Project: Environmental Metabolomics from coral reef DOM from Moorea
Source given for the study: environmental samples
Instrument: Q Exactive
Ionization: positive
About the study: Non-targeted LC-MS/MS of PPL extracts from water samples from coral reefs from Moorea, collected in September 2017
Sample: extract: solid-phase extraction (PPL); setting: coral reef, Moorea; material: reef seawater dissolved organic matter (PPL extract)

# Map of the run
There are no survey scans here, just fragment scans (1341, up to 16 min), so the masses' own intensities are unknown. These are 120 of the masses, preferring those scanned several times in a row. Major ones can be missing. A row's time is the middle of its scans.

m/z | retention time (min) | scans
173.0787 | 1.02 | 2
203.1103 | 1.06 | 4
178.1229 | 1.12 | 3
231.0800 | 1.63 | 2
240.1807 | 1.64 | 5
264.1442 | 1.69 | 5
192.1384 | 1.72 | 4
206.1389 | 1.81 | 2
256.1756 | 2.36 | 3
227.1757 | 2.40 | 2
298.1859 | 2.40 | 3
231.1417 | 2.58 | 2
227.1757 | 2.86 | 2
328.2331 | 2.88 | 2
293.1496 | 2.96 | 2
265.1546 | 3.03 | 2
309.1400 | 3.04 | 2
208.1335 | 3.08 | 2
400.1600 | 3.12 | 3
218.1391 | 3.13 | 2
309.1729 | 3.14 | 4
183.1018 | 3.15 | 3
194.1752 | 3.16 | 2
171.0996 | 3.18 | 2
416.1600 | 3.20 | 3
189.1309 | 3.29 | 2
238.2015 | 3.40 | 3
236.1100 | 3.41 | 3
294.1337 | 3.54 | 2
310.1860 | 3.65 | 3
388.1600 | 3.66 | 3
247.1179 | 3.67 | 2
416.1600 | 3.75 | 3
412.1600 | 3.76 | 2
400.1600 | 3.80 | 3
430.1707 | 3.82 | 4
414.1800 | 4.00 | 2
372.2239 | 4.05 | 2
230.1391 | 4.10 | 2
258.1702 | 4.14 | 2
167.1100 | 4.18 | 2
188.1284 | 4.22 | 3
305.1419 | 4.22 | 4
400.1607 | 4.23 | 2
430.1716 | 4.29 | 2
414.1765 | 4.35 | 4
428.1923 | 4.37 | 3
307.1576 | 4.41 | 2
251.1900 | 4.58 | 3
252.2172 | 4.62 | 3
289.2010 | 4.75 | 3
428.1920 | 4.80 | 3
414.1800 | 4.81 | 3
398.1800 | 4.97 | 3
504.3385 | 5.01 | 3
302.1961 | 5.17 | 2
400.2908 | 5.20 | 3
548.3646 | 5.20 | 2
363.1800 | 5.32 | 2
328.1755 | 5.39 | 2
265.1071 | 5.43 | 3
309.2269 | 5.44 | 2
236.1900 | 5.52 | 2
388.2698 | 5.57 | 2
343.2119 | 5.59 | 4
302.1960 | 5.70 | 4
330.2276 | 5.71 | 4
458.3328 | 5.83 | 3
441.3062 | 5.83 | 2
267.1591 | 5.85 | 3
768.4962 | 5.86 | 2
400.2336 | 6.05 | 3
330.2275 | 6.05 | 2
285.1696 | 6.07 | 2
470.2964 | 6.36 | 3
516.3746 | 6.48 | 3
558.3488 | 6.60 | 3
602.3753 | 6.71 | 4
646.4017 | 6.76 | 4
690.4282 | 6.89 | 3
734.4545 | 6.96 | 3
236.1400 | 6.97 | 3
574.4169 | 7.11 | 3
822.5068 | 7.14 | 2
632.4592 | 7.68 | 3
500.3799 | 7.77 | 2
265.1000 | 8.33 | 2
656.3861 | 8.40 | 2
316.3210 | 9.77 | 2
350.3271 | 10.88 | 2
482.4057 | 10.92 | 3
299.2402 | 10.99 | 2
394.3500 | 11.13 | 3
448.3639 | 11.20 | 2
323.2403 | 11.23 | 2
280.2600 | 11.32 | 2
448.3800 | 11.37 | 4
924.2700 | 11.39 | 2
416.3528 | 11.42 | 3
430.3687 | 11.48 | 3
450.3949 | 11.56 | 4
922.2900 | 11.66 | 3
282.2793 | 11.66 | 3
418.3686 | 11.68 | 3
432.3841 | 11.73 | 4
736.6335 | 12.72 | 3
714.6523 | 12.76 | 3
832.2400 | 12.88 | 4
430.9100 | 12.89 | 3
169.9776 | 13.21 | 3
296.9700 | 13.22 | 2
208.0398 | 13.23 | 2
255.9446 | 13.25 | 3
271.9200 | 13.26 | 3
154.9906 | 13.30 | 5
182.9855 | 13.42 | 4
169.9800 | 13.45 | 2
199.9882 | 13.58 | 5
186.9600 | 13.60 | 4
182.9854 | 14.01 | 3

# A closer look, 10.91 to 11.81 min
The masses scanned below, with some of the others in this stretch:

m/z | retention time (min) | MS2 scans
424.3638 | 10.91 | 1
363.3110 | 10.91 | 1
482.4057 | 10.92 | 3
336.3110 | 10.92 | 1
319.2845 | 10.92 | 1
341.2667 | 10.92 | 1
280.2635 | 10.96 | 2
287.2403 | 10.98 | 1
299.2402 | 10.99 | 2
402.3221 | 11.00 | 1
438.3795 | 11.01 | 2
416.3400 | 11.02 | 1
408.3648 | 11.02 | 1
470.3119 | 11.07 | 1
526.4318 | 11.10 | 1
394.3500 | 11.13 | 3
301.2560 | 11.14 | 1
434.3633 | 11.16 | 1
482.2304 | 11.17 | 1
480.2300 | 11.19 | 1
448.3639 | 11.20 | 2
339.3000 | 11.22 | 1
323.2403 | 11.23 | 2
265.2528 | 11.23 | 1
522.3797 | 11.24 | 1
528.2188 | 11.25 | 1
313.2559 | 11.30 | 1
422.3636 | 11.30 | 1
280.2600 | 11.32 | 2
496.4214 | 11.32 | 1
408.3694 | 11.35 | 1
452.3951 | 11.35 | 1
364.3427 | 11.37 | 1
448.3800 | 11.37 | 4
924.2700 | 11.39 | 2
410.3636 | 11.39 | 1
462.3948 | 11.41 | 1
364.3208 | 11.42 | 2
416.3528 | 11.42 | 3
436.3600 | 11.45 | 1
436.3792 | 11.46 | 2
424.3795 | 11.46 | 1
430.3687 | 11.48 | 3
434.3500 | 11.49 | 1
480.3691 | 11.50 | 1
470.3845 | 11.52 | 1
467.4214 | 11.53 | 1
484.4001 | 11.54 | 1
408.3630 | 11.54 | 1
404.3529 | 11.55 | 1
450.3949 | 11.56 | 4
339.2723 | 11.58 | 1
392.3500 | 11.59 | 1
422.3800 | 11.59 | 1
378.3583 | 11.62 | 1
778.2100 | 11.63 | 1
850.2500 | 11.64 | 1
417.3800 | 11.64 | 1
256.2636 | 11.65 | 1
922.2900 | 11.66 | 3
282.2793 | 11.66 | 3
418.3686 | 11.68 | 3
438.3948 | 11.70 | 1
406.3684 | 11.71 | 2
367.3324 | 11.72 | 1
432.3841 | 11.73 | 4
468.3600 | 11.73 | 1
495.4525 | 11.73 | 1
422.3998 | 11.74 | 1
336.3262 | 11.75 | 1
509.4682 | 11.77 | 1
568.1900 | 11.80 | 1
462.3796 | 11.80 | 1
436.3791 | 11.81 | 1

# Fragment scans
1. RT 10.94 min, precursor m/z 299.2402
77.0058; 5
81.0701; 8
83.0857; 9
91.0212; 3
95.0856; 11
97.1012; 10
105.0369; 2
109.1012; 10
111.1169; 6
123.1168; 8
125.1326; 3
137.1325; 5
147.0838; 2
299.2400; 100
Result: Likely formula C18H34OS ([M+H]+, ion C18H35OS+). Estimated probability 0.91.
Peak assignments: m/z 77.0058 C2H5OS+; m/z 81.0701 C6H9+; m/z 83.0857 C6H11+; m/z 91.0212 C3H7OS+; m/z 95.0856 C7H11+; m/z 97.1012 C7H13+; m/z 105.0369 C4H9OS+; m/z 109.1012 C8H13+; m/z 111.1169 C8H15+; m/z 123.1168 C9H15+; m/z 125.1326 C9H17+; m/z 137.1325 C10H17+; m/z 147.0838 C7H15OS+; m/z 299.2400 precursor

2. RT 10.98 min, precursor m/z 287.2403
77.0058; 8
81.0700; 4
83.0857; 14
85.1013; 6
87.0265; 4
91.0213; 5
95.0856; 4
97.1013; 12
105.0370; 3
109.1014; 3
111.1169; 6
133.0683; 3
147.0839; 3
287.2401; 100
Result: Likely formula C17H34OS ([M+H]+, ion C17H35OS+). Estimated probability 0.95.
Peak assignments: m/z 77.0058 C2H5OS+; m/z 81.0700 C6H9+; m/z 83.0857 C6H11+; m/z 85.1013 C6H13+; m/z 87.0265 C4H7S+; m/z 91.0213 C3H7OS+; m/z 95.0856 C7H11+; m/z 97.1013 C7H13+; m/z 105.0370 C4H9OS+; m/z 109.1014 C8H13+; m/z 111.1169 C8H15+; m/z 133.0683 C6H13OS+; m/z 147.0839 C7H15OS+; m/z 287.2401 precursor

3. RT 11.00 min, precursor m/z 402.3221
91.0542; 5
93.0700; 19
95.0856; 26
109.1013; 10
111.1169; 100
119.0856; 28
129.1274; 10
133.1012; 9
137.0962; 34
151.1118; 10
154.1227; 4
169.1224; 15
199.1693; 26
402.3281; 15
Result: Tentative composition C22H44NO5+. Estimated probability 0.80.
Peak assignments: m/z 91.0542 C7H7+; m/z 93.0700 C7H9+; m/z 95.0856 C7H11+; m/z 109.1013 C8H13+; m/z 111.1169 C8H15+; m/z 119.0856 C9H11+; m/z 129.1274 C8H17O+; m/z 133.1012 C10H13+; m/z 137.0962 C9H13O+; m/z 151.1118 C10H15O+; m/z 154.1227 C9H16NO+; m/z 169.1224 C10H17O2+; m/z 199.1693 C12H23O2+

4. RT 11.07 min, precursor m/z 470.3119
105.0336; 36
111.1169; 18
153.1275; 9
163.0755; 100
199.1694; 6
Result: Tentative composition C25H44NO7+. This ion alone may not settle the call. Estimated probability 0.61.
Peak assignments: m/z 105.0336 C7H5O+; m/z 111.1169 C8H15+; m/z 153.1275 C10H17O+; m/z 163.0755 C10H11O2+; m/z 199.1694 C12H23O2+

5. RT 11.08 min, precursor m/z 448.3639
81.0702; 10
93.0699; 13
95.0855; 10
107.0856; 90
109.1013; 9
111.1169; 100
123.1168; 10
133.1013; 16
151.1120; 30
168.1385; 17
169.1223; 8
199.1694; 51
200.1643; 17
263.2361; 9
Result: Tentative composition C24H50NO6+. This ion alone may not settle the call. Estimated probability 0.79.
Peak assignments: m/z 81.0702 C6H9+; m/z 93.0699 C7H9+; m/z 95.0855 C7H11+; m/z 107.0856 C8H11+; m/z 109.1013 C8H13+; m/z 111.1169 C8H15+; m/z 123.1168 C9H15+; m/z 133.1013 C10H13+; m/z 151.1120 C10H15O+; m/z 168.1385 C10H18NO+; m/z 169.1223 C10H17O2+; m/z 199.1694 C12H23O2+; m/z 200.1643 C11H22NO2+

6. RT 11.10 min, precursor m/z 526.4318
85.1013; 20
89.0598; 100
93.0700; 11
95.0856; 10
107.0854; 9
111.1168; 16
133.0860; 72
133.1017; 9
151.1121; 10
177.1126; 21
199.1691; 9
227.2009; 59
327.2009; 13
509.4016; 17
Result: Likely formula C27H56O8 ([M+NH4]+, ion C27H60NO8+). Estimated probability 0.91. Likely class: Organooxygen compounds.
Peak assignments: m/z 85.1013 C6H13+; m/z 93.0700 C7H9+; m/z 95.0856 C7H11+; m/z 107.0854 C8H11+; m/z 111.1168 C8H15+; m/z 133.1017 C10H13+; m/z 151.1121 C10H15O+; m/z 199.1691 C12H23O2+; m/z 227.2009 C14H27O2+; m/z 327.2009 C14H31O8+
Candidates for C27H56O8 [M+NH4]+, with the chance of each: CCCCCCCCCCCCCOCCOCCOCCOCCOCCOCCOCCO 0.45; CC(C)CCCCCCCCCCOCCOCCOCCOCCOCCOCCOCCO 0.06; something else 0.49

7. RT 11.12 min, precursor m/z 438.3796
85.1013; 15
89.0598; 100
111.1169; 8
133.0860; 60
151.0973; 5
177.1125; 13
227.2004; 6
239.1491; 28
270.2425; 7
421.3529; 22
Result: Likely formula C23H48O6 ([M+NH4]+, ion C23H52NO6+). Estimated probability 0.97. Likely class: Organooxygen compounds.
Peak assignments: m/z 85.1013 C6H13+; m/z 111.1169 C8H15+; m/z 151.0973 C6H15O4+; m/z 227.2004 C14H27O2+; m/z 239.1491 C10H23O6+; m/z 421.3529 C23H49O6+

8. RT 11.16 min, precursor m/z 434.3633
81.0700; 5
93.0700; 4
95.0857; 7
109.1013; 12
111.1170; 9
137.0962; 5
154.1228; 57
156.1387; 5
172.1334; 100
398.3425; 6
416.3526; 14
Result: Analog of FA 18:2 amide of gamma-aminobutyric acid; mass difference +68.0626, +C5H8. (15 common, 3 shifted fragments) Formula C27H47NO3, [M+H]+. The formula is firmer than the structure.
Peak assignments: m/z 81.0700 C6H9+; m/z 93.0700 C7H9+; m/z 95.0857 C7H11+; m/z 109.1013 C8H13+; m/z 154.1228 C9H16NO+; m/z 172.1334 C9H18NO2+

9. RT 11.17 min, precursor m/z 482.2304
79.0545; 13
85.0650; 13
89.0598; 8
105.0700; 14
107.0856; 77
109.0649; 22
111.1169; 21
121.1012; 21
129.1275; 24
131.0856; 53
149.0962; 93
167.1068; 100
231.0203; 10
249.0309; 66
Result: Ranked ion formulas (unconfirmed): C24H37NO7P+ 0.30. Fragments with one fitting formula: 149.0962 C10H13O+, 131.0856 C10H11+, 129.1275 C8H17O+, 121.1012 C9H13+, 111.1169 C8H15+, 109.0649 C7H9O+, 107.0856 C8H11+, 105.0700 C8H9+, 89.0598 C4H9O2+, 85.0650 C5H9O+, 79.0545 C6H7+.

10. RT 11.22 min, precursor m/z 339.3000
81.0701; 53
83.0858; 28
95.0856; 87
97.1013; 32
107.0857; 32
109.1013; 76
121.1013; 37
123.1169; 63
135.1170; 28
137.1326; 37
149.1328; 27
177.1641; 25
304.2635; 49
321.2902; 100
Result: Likely formula C20H38N2O2 ([M+H]+, ion C20H39N2O2+). Estimated probability 0.88.
Peak assignments: m/z 81.0701 C6H9+; m/z 83.0858 C6H11+; m/z 95.0856 C7H11+; m/z 97.1013 C7H13+; m/z 107.0857 C8H11+; m/z 109.1013 C8H13+; m/z 121.1013 C9H13+; m/z 123.1169 C9H15+; m/z 135.1170 C10H15+; m/z 137.1326 C10H17+; m/z 149.1328 C11H17+; m/z 177.1641 C13H21+; m/z 304.2635 C20H34NO+; m/z 321.2902 C20H37N2O+

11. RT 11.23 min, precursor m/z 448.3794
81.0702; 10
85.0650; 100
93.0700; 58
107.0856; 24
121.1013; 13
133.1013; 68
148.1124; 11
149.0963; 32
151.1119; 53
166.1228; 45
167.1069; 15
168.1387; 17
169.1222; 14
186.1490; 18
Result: Ion formula C28H50NO3+; adduct and structure open. Estimated probability 0.99.
Peak assignments: m/z 81.0702 C6H9+; m/z 85.0650 C5H9O+; m/z 93.0700 C7H9+; m/z 107.0856 C8H11+; m/z 121.1013 C9H13+; m/z 133.1013 C10H13+; m/z 148.1124 C10H14N+; m/z 149.0963 C10H13O+; m/z 151.1119 C10H15O+; m/z 166.1228 C10H16NO+; m/z 167.1069 C10H15O2+; m/z 168.1387 C10H18NO+; m/z 169.1222 C10H17O2+; m/z 186.1490 C10H20NO2+

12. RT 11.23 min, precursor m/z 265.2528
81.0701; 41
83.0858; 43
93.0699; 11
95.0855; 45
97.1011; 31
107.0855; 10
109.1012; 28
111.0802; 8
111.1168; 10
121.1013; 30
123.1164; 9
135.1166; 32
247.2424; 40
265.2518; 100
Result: Ion formula C18H33O+; adduct and structure open. Estimated probability 1.00. Likely class: Fatty Acyls.
Peak assignments: m/z 81.0701 C6H9+; m/z 83.0858 C6H11+; m/z 93.0699 C7H9+; m/z 95.0855 C7H11+; m/z 97.1011 C7H13+; m/z 107.0855 C8H11+; m/z 109.1012 C8H13+; m/z 111.0802 C7H11O+; m/z 111.1168 C8H15+; m/z 121.1013 C9H13+; m/z 123.1164 C9H15+; m/z 135.1166 C10H15+; m/z 247.2424 C18H31+; m/z 265.2518 precursor

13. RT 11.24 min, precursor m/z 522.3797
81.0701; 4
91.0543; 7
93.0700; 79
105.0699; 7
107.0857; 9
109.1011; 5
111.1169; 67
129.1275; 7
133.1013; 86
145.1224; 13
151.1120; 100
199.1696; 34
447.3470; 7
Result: Ion formula C30H52NO6+; adduct and structure open. Estimated probability 0.98.
Peak assignments: m/z 81.0701 C6H9+; m/z 91.0543 C7H7+; m/z 93.0700 C7H9+; m/z 105.0699 C8H9+; m/z 107.0857 C8H11+; m/z 109.1011 C8H13+; m/z 111.1169 C8H15+; m/z 129.1275 C8H17O+; m/z 133.1013 C10H13+; m/z 145.1224 C8H17O2+; m/z 151.1120 C10H15O+; m/z 199.1696 C12H23O2+; m/z 447.3470 C28H47O4+

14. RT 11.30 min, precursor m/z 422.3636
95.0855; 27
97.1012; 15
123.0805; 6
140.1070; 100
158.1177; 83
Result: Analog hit: FA 18:1 amide of gamma-aminobutyric acid | [M+H]+ | delta +54.0470 | +C4H6. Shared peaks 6, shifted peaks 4. Formula C26H47NO3, [M+H]+. Treat the relationship as a lead only.
Peak assignments: m/z 95.0855 C7H11+; m/z 97.1012 C7H13+; m/z 123.0805 C8H11O+; m/z 140.1070 C8H14NO+; m/z 158.1177 C8H16NO2+

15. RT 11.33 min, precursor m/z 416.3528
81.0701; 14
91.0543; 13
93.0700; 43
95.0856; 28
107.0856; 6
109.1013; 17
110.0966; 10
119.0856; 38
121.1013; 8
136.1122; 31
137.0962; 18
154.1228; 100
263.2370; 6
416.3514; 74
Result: Ion formula C27H46NO2+; adduct and structure open. Estimated probability 1.00.
Peak assignments: m/z 81.0701 C6H9+; m/z 91.0543 C7H7+; m/z 93.0700 C7H9+; m/z 95.0856 C7H11+; m/z 107.0856 C8H11+; m/z 109.1013 C8H13+; m/z 110.0966 C7H12N+; m/z 119.0856 C9H11+; m/z 121.1013 C9H13+; m/z 136.1122 C9H14N+; m/z 137.0962 C9H13O+; m/z 154.1228 C9H16NO+; m/z 263.2370 C18H31O+; m/z 416.3514 precursor

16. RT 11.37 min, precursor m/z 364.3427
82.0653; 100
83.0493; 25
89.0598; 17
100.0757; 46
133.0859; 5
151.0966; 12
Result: Ion formula C20H46NO4+; adduct and structure open. Estimated probability 0.98. Likely class: Organooxygen compounds.
Peak assignments: m/z 83.0493 C5H7O+; m/z 151.0966 C6H15O4+

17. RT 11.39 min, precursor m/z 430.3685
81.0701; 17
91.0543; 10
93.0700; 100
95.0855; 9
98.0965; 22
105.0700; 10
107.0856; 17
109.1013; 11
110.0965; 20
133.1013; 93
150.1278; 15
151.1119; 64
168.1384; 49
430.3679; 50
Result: Ion formula C28H48NO2+; adduct and structure open. Estimated probability 1.00.
Peak assignments: m/z 81.0701 C6H9+; m/z 91.0543 C7H7+; m/z 93.0700 C7H9+; m/z 95.0855 C7H11+; m/z 98.0965 C6H12N+; m/z 105.0700 C8H9+; m/z 107.0856 C8H11+; m/z 109.1013 C8H13+; m/z 110.0965 C7H12N+; m/z 133.1013 C10H13+; m/z 150.1278 C10H16N+; m/z 151.1119 C10H15O+; m/z 168.1384 C10H18NO+; m/z 430.3679 precursor

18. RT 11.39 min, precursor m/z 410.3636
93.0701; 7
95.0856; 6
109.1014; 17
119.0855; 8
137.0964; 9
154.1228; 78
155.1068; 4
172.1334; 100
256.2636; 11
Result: Likely formula C25H47NO3 ([M+H]+, ion C25H48NO3+). Estimated probability 0.94.
Peak assignments: m/z 93.0701 C7H9+; m/z 95.0856 C7H11+; m/z 109.1014 C8H13+; m/z 119.0855 C9H11+; m/z 137.0964 C9H13O+; m/z 154.1228 C9H16NO+; m/z 155.1068 C9H15O2+; m/z 172.1334 C9H18NO2+; m/z 256.2636 C16H34NO+
Candidates for C25H47NO3 [M+H]+, with the chance of each: CCCCCCCCCCCCCCCC(=O)NCC1(CC(=O)O)CCCCC1 (in silico) 0.15; 2-(hexadecanoylamino)-6-methyl-5-methylideneheptanoic acid, C=C(CCC(NC(=O)CCCCCCCCCCCCCCC)C(=O)O)C(C)C 0.05; something else 0.80

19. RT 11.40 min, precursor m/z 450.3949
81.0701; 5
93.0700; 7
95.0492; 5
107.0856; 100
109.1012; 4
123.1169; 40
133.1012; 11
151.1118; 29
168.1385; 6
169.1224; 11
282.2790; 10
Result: Tentative composition C28H52NO3+. Estimated probability 0.81.
Peak assignments: m/z 81.0701 C6H9+; m/z 93.0700 C7H9+; m/z 95.0492 C6H7O+; m/z 107.0856 C8H11+; m/z 109.1012 C8H13+; m/z 123.1169 C9H15+; m/z 133.1012 C10H13+; m/z 151.1118 C10H15O+; m/z 168.1385 C10H18NO+; m/z 169.1224 C10H17O2+; m/z 282.2790 C18H36NO+

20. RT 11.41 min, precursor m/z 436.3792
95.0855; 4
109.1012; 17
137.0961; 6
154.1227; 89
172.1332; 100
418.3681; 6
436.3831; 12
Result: Level 3: related to FA 18:1 amide of gamma-aminobutyric acid, with +C5H8 (+68.0626 Da). (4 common, 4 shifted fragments) That gives C27H49NO3 ([M+H]+). The formula is firmer than the structure.
Peak assignments: m/z 95.0855 C7H11+; m/z 109.1012 C8H13+; m/z 137.0961 C9H13O+; m/z 154.1227 C9H16NO+; m/z 172.1332 C9H18NO2+; m/z 436.3831 precursor

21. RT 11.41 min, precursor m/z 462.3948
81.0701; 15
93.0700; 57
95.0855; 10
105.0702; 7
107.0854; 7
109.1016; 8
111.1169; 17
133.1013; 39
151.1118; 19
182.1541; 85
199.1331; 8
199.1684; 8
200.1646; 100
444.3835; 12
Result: Likely formula C29H51NO3 ([M+H]+, ion C29H52NO3+). Estimated probability 0.84.
Peak assignments: m/z 81.0701 C6H9+; m/z 93.0700 C7H9+; m/z 95.0855 C7H11+; m/z 105.0702 C8H9+; m/z 107.0854 C8H11+; m/z 109.1016 C8H13+; m/z 111.1169 C8H15+; m/z 133.1013 C10H13+; m/z 151.1118 C10H15O+; m/z 182.1541 C11H20NO+; m/z 199.1331 C11H19O3+; m/z 200.1646 C11H22NO2+; m/z 444.3835 C29H50NO2+

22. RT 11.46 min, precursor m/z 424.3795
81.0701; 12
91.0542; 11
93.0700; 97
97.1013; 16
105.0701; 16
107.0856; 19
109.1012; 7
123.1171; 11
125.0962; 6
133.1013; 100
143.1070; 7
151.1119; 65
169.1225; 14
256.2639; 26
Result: Tentative composition C26H50NO3+. Estimated probability 0.86.
Peak assignments: m/z 81.0701 C6H9+; m/z 91.0542 C7H7+; m/z 93.0700 C7H9+; m/z 97.1013 C7H13+; m/z 105.0701 C8H9+; m/z 107.0856 C8H11+; m/z 109.1012 C8H13+; m/z 123.1171 C9H15+; m/z 125.0962 C8H13O+; m/z 133.1013 C10H13+; m/z 143.1070 C8H15O2+; m/z 151.1119 C10H15O+; m/z 169.1225 C10H17O2+; m/z 256.2639 C16H34NO+

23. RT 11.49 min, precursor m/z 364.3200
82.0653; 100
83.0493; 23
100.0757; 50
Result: Ion formula C23H42NO2+; adduct and structure open. Estimated probability 0.99.
Peak assignments: m/z 82.0653 C5H8N+; m/z 83.0493 C5H7O+; m/z 100.0757 C5H10NO+

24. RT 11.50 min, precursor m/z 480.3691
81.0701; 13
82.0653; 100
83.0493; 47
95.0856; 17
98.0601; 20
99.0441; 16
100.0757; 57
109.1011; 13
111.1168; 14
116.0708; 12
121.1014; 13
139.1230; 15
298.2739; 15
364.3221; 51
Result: The ion is best explained as C28H50NO5+.
Peak assignments: m/z 81.0701 C6H9+; m/z 82.0653 C5H8N+; m/z 83.0493 C5H7O+; m/z 95.0856 C7H11+; m/z 98.0601 C5H8NO+; m/z 99.0441 C5H7O2+; m/z 100.0757 C5H10NO+; m/z 109.1011 C8H13+; m/z 111.1168 C8H15+; m/z 116.0708 C5H10NO2+; m/z 121.1014 C9H13+; m/z 298.2739 C18H36NO2+; m/z 364.3221 C23H42NO2+

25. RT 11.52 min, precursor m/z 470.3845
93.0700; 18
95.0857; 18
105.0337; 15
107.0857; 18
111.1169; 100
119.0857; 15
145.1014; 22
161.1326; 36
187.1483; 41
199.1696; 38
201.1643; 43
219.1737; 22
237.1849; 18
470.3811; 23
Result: Ion formula C27H52NO5+; adduct and structure open. Estimated probability 0.97.
Peak assignments: m/z 93.0700 C7H9+; m/z 95.0857 C7H11+; m/z 105.0337 C7H5O+; m/z 107.0857 C8H11+; m/z 111.1169 C8H15+; m/z 119.0857 C9H11+; m/z 145.1014 C11H13+; m/z 161.1326 C12H17+; m/z 187.1483 C14H19+; m/z 199.1696 C12H23O2+; m/z 201.1643 C15H21+; m/z 219.1737 C15H23O+; m/z 237.1849 C15H25O2+; m/z 470.3811 precursor

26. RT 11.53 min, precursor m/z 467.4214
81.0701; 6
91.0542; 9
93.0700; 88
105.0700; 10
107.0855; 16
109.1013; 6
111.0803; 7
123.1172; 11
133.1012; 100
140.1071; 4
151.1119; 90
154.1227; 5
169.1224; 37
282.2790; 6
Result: Ion formula C28H55N2O3+; adduct and structure open. This ion alone may not settle the call. Estimated probability 0.96.
Peak assignments: m/z 81.0701 C6H9+; m/z 91.0542 C7H7+; m/z 93.0700 C7H9+; m/z 105.0700 C8H9+; m/z 107.0855 C8H11+; m/z 109.1013 C8H13+; m/z 111.0803 C7H11O+; m/z 123.1172 C9H15+; m/z 133.1012 C10H13+; m/z 140.1071 C8H14NO+; m/z 151.1119 C10H15O+; m/z 154.1227 C9H16NO+; m/z 169.1224 C10H17O2+; m/z 282.2790 C18H36NO+

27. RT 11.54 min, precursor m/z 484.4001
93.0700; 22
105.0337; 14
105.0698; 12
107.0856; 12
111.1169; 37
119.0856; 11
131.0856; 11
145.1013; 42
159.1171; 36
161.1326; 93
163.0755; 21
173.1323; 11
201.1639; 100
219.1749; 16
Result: Tentative composition C28H54NO5+. Estimated probability 0.65.
Peak assignments: m/z 93.0700 C7H9+; m/z 105.0337 C7H5O+; m/z 105.0698 C8H9+; m/z 107.0856 C8H11+; m/z 111.1169 C8H15+; m/z 119.0856 C9H11+; m/z 131.0856 C10H11+; m/z 145.1013 C11H13+; m/z 159.1171 C12H15+; m/z 161.1326 C12H17+; m/z 163.0755 C10H11O2+; m/z 173.1323 C13H17+; m/z 201.1639 C15H21+; m/z 219.1749 C15H23O+

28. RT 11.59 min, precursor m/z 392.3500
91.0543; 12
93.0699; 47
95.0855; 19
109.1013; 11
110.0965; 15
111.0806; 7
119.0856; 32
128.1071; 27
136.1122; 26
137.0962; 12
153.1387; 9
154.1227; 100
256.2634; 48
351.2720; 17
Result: Fragments with one fitting formula: 154.1227 C9H16NO+, 153.1387 C9H17N2+, 137.0962 C9H13O+, 136.1122 C9H14N+, 128.1071 C7H14NO+, 119.0856 C9H11+, 111.0806 C7H11O+, 110.0965 C7H12N+, 109.1013 C8H13+, 95.0855 C7H11+, 93.0699 C7H9+, 91.0543 C7H7+.

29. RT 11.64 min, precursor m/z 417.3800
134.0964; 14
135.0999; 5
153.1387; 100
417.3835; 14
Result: Ranked ion formulas (unconfirmed): C22H49N4O3+ 0.87. Top candidate: [M+H]+ of C22H48N4O3. Assuming C22H49N4O3+: fragment formulas: 153.1387 C9H17N2+, 134.0964 C9H12N+.

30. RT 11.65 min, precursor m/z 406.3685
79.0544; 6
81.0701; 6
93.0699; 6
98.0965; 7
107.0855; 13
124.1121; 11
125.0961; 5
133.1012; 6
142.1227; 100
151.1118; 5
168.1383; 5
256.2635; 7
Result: Ion formula C26H48NO2+; adduct and structure open. Estimated probability 0.98.
Peak assignments: m/z 79.0544 C6H7+; m/z 81.0701 C6H9+; m/z 93.0699 C7H9+; m/z 98.0965 C6H12N+; m/z 107.0855 C8H11+; m/z 124.1121 C8H14N+; m/z 125.0961 C8H13O+; m/z 133.1012 C10H13+; m/z 142.1227 C8H16NO+; m/z 151.1118 C10H15O+; m/z 168.1383 C10H18NO+; m/z 256.2635 C16H34NO+

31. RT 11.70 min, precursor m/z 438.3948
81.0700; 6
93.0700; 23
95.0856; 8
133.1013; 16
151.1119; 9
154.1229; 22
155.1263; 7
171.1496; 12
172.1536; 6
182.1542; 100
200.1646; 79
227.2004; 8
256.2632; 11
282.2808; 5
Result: Likely formula C27H51NO3 ([M+H]+, ion C27H52NO3+). Estimated probability 0.75.
Peak assignments: m/z 81.0700 C6H9+; m/z 93.0700 C7H9+; m/z 95.0856 C7H11+; m/z 133.1013 C10H13+; m/z 151.1119 C10H15O+; m/z 154.1229 C9H16NO+; m/z 182.1542 C11H20NO+; m/z 200.1646 C11H22NO2+; m/z 227.2004 C14H27O2+; m/z 256.2632 C16H34NO+

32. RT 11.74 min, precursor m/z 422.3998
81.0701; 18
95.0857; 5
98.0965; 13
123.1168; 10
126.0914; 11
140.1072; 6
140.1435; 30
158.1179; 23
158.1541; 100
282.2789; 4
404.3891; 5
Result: Ion formula C27H52NO2+; adduct and structure open. Estimated probability 1.00.
Peak assignments: m/z 81.0701 C6H9+; m/z 95.0857 C7H11+; m/z 98.0965 C6H12N+; m/z 123.1168 C9H15+; m/z 126.0914 C7H12NO+; m/z 140.1072 C8H14NO+; m/z 140.1435 C9H18N+; m/z 158.1179 C8H16NO2+; m/z 158.1541 C9H20NO+; m/z 282.2789 C18H36NO+; m/z 404.3891 C27H50NO+

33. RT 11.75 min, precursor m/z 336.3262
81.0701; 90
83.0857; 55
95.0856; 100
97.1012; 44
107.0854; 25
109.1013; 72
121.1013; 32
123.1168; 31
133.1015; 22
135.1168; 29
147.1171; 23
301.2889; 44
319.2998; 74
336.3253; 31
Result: Likely formula C22H41NO ([M+H]+, ion C22H42NO+). Estimated probability 0.95.
Peak assignments: m/z 81.0701 C6H9+; m/z 83.0857 C6H11+; m/z 95.0856 C7H11+; m/z 97.1012 C7H13+; m/z 107.0854 C8H11+; m/z 109.1013 C8H13+; m/z 121.1013 C9H13+; m/z 123.1168 C9H15+; m/z 133.1015 C10H13+; m/z 135.1168 C10H15+; m/z 147.1171 C11H15+; m/z 301.2889 C22H37+; m/z 319.2998 C22H39O+; m/z 336.3253 precursor

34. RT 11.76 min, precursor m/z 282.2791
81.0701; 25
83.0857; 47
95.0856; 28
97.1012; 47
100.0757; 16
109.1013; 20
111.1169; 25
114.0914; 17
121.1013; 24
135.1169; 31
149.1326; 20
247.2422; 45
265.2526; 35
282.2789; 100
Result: Ion formula C18H36NO+; adduct and structure open. Estimated probability 1.00. Likely class: Fatty Acyls.
Peak assignments: m/z 81.0701 C6H9+; m/z 83.0857 C6H11+; m/z 95.0856 C7H11+; m/z 97.1012 C7H13+; m/z 100.0757 C5H10NO+; m/z 109.1013 C8H13+; m/z 111.1169 C8H15+; m/z 114.0914 C6H12NO+; m/z 121.1013 C9H13+; m/z 135.1169 C10H15+; m/z 149.1326 C11H17+; m/z 247.2422 C18H31+; m/z 265.2526 C18H33O+; m/z 282.2789 precursor

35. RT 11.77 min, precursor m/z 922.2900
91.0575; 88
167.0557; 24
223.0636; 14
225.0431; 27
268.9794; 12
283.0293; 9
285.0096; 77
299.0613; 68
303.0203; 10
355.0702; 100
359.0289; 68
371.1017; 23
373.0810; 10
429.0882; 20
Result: Reads as siloxane background ion. Estimated probability 0.95.

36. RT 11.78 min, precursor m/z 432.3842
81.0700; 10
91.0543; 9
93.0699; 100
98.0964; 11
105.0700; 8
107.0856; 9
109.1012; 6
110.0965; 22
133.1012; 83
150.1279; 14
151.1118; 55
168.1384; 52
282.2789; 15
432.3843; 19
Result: Ion formula C28H50NO2+; adduct and structure open. Estimated probability 0.95.
Peak assignments: m/z 81.0700 C6H9+; m/z 91.0543 C7H7+; m/z 93.0699 C7H9+; m/z 98.0964 C6H12N+; m/z 105.0700 C8H9+; m/z 107.0856 C8H11+; m/z 109.1012 C8H13+; m/z 110.0965 C7H12N+; m/z 133.1012 C10H13+; m/z 150.1279 C10H16N+; m/z 151.1118 C10H15O+; m/z 168.1384 C10H18NO+; m/z 282.2789 C18H36NO+; m/z 432.3843 precursor

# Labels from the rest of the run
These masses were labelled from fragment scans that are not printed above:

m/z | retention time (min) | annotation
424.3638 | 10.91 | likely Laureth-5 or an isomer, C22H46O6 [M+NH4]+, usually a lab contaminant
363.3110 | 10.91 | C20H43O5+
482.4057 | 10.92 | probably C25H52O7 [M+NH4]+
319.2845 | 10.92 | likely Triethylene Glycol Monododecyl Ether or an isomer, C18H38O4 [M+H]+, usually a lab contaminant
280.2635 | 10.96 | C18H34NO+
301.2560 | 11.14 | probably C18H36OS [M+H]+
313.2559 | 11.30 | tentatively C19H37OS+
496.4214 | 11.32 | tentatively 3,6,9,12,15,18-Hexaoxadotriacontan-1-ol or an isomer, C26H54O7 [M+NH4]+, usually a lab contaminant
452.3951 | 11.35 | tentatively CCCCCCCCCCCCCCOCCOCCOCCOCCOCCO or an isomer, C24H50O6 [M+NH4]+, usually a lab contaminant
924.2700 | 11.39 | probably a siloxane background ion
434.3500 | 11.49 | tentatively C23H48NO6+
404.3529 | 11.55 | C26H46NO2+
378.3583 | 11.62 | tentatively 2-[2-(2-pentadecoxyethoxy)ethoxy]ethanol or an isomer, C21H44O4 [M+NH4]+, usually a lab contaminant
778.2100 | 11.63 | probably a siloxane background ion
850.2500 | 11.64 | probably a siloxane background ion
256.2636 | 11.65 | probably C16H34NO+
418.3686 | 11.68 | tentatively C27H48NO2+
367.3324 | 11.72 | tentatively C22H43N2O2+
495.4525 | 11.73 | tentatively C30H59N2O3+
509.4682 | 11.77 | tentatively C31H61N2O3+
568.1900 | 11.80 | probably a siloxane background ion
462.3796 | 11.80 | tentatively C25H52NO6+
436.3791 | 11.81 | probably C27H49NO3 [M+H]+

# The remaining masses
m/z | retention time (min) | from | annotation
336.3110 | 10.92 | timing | probably [M+NH4]+ of the molecule that gives 319.2845 (likely Triethylene Glycol Monododecyl Ether or an isomer), usually a lab contaminant
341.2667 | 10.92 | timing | probably [M+Na]+ of the molecule that gives 319.2845 (likely Triethylene Glycol Monododecyl Ether or an isomer), usually a lab contaminant
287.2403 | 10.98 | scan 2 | probably C17H34OS [M+H]+
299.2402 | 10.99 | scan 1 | probably C18H34OS [M+H]+
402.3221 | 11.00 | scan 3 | tentatively C22H44NO5+
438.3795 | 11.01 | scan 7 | probably C23H48O6 [M+NH4]+
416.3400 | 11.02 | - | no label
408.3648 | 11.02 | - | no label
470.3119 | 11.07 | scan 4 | tentatively C25H44NO7+
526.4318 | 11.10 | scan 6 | probably C27H56O8 [M+NH4]+
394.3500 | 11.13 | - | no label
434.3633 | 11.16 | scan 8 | probably C27H47NO3 [M+H]+
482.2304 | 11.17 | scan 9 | no label
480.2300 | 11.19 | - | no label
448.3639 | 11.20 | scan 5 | tentatively C24H50NO6+
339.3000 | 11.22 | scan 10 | probably C20H38N2O2 [M+H]+
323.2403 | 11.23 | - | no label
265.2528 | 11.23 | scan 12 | C18H33O+
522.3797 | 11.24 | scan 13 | C30H52NO6+
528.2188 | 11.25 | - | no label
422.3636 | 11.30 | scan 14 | probably C26H47NO3 [M+H]+
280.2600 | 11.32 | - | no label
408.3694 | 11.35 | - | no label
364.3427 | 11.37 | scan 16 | C20H46NO4+
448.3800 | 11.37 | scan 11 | C28H50NO3+
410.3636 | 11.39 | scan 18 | probably C25H47NO3 [M+H]+
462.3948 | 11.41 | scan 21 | probably C29H51NO3 [M+H]+
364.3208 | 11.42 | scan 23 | C23H42NO2+
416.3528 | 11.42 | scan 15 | C27H46NO2+
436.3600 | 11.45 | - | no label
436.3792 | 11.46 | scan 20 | probably C27H49NO3 [M+H]+
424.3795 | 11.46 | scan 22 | tentatively C26H50NO3+
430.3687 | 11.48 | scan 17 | C28H48NO2+
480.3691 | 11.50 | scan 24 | C28H50NO5+
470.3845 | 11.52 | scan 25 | C27H52NO5+
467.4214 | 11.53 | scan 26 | probably C28H55N2O3+
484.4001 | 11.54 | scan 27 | tentatively C28H54NO5+
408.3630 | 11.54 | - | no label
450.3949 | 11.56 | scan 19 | tentatively C28H52NO3+
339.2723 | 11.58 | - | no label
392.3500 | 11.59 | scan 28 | no label
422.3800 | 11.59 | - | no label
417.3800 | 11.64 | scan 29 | no label
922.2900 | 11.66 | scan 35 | probably a siloxane background ion
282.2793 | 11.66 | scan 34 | C18H36NO+
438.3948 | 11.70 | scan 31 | probably C27H51NO3 [M+H]+
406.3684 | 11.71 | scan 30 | C26H48NO2+
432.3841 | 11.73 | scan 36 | C28H50NO2+
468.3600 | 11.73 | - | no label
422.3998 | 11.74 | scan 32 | C27H52NO2+
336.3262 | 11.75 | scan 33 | probably C22H41NO [M+H]+

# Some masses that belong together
- At 10.92 min, 3 masses probably come from one molecule, likely Triethylene Glycol Monododecyl Ether or an isomer (C18H38O4), usually a lab contaminant: 319.2845 [M+H]+, 341.2667 [M+Na]+ and 336.3110 [M+NH4]+.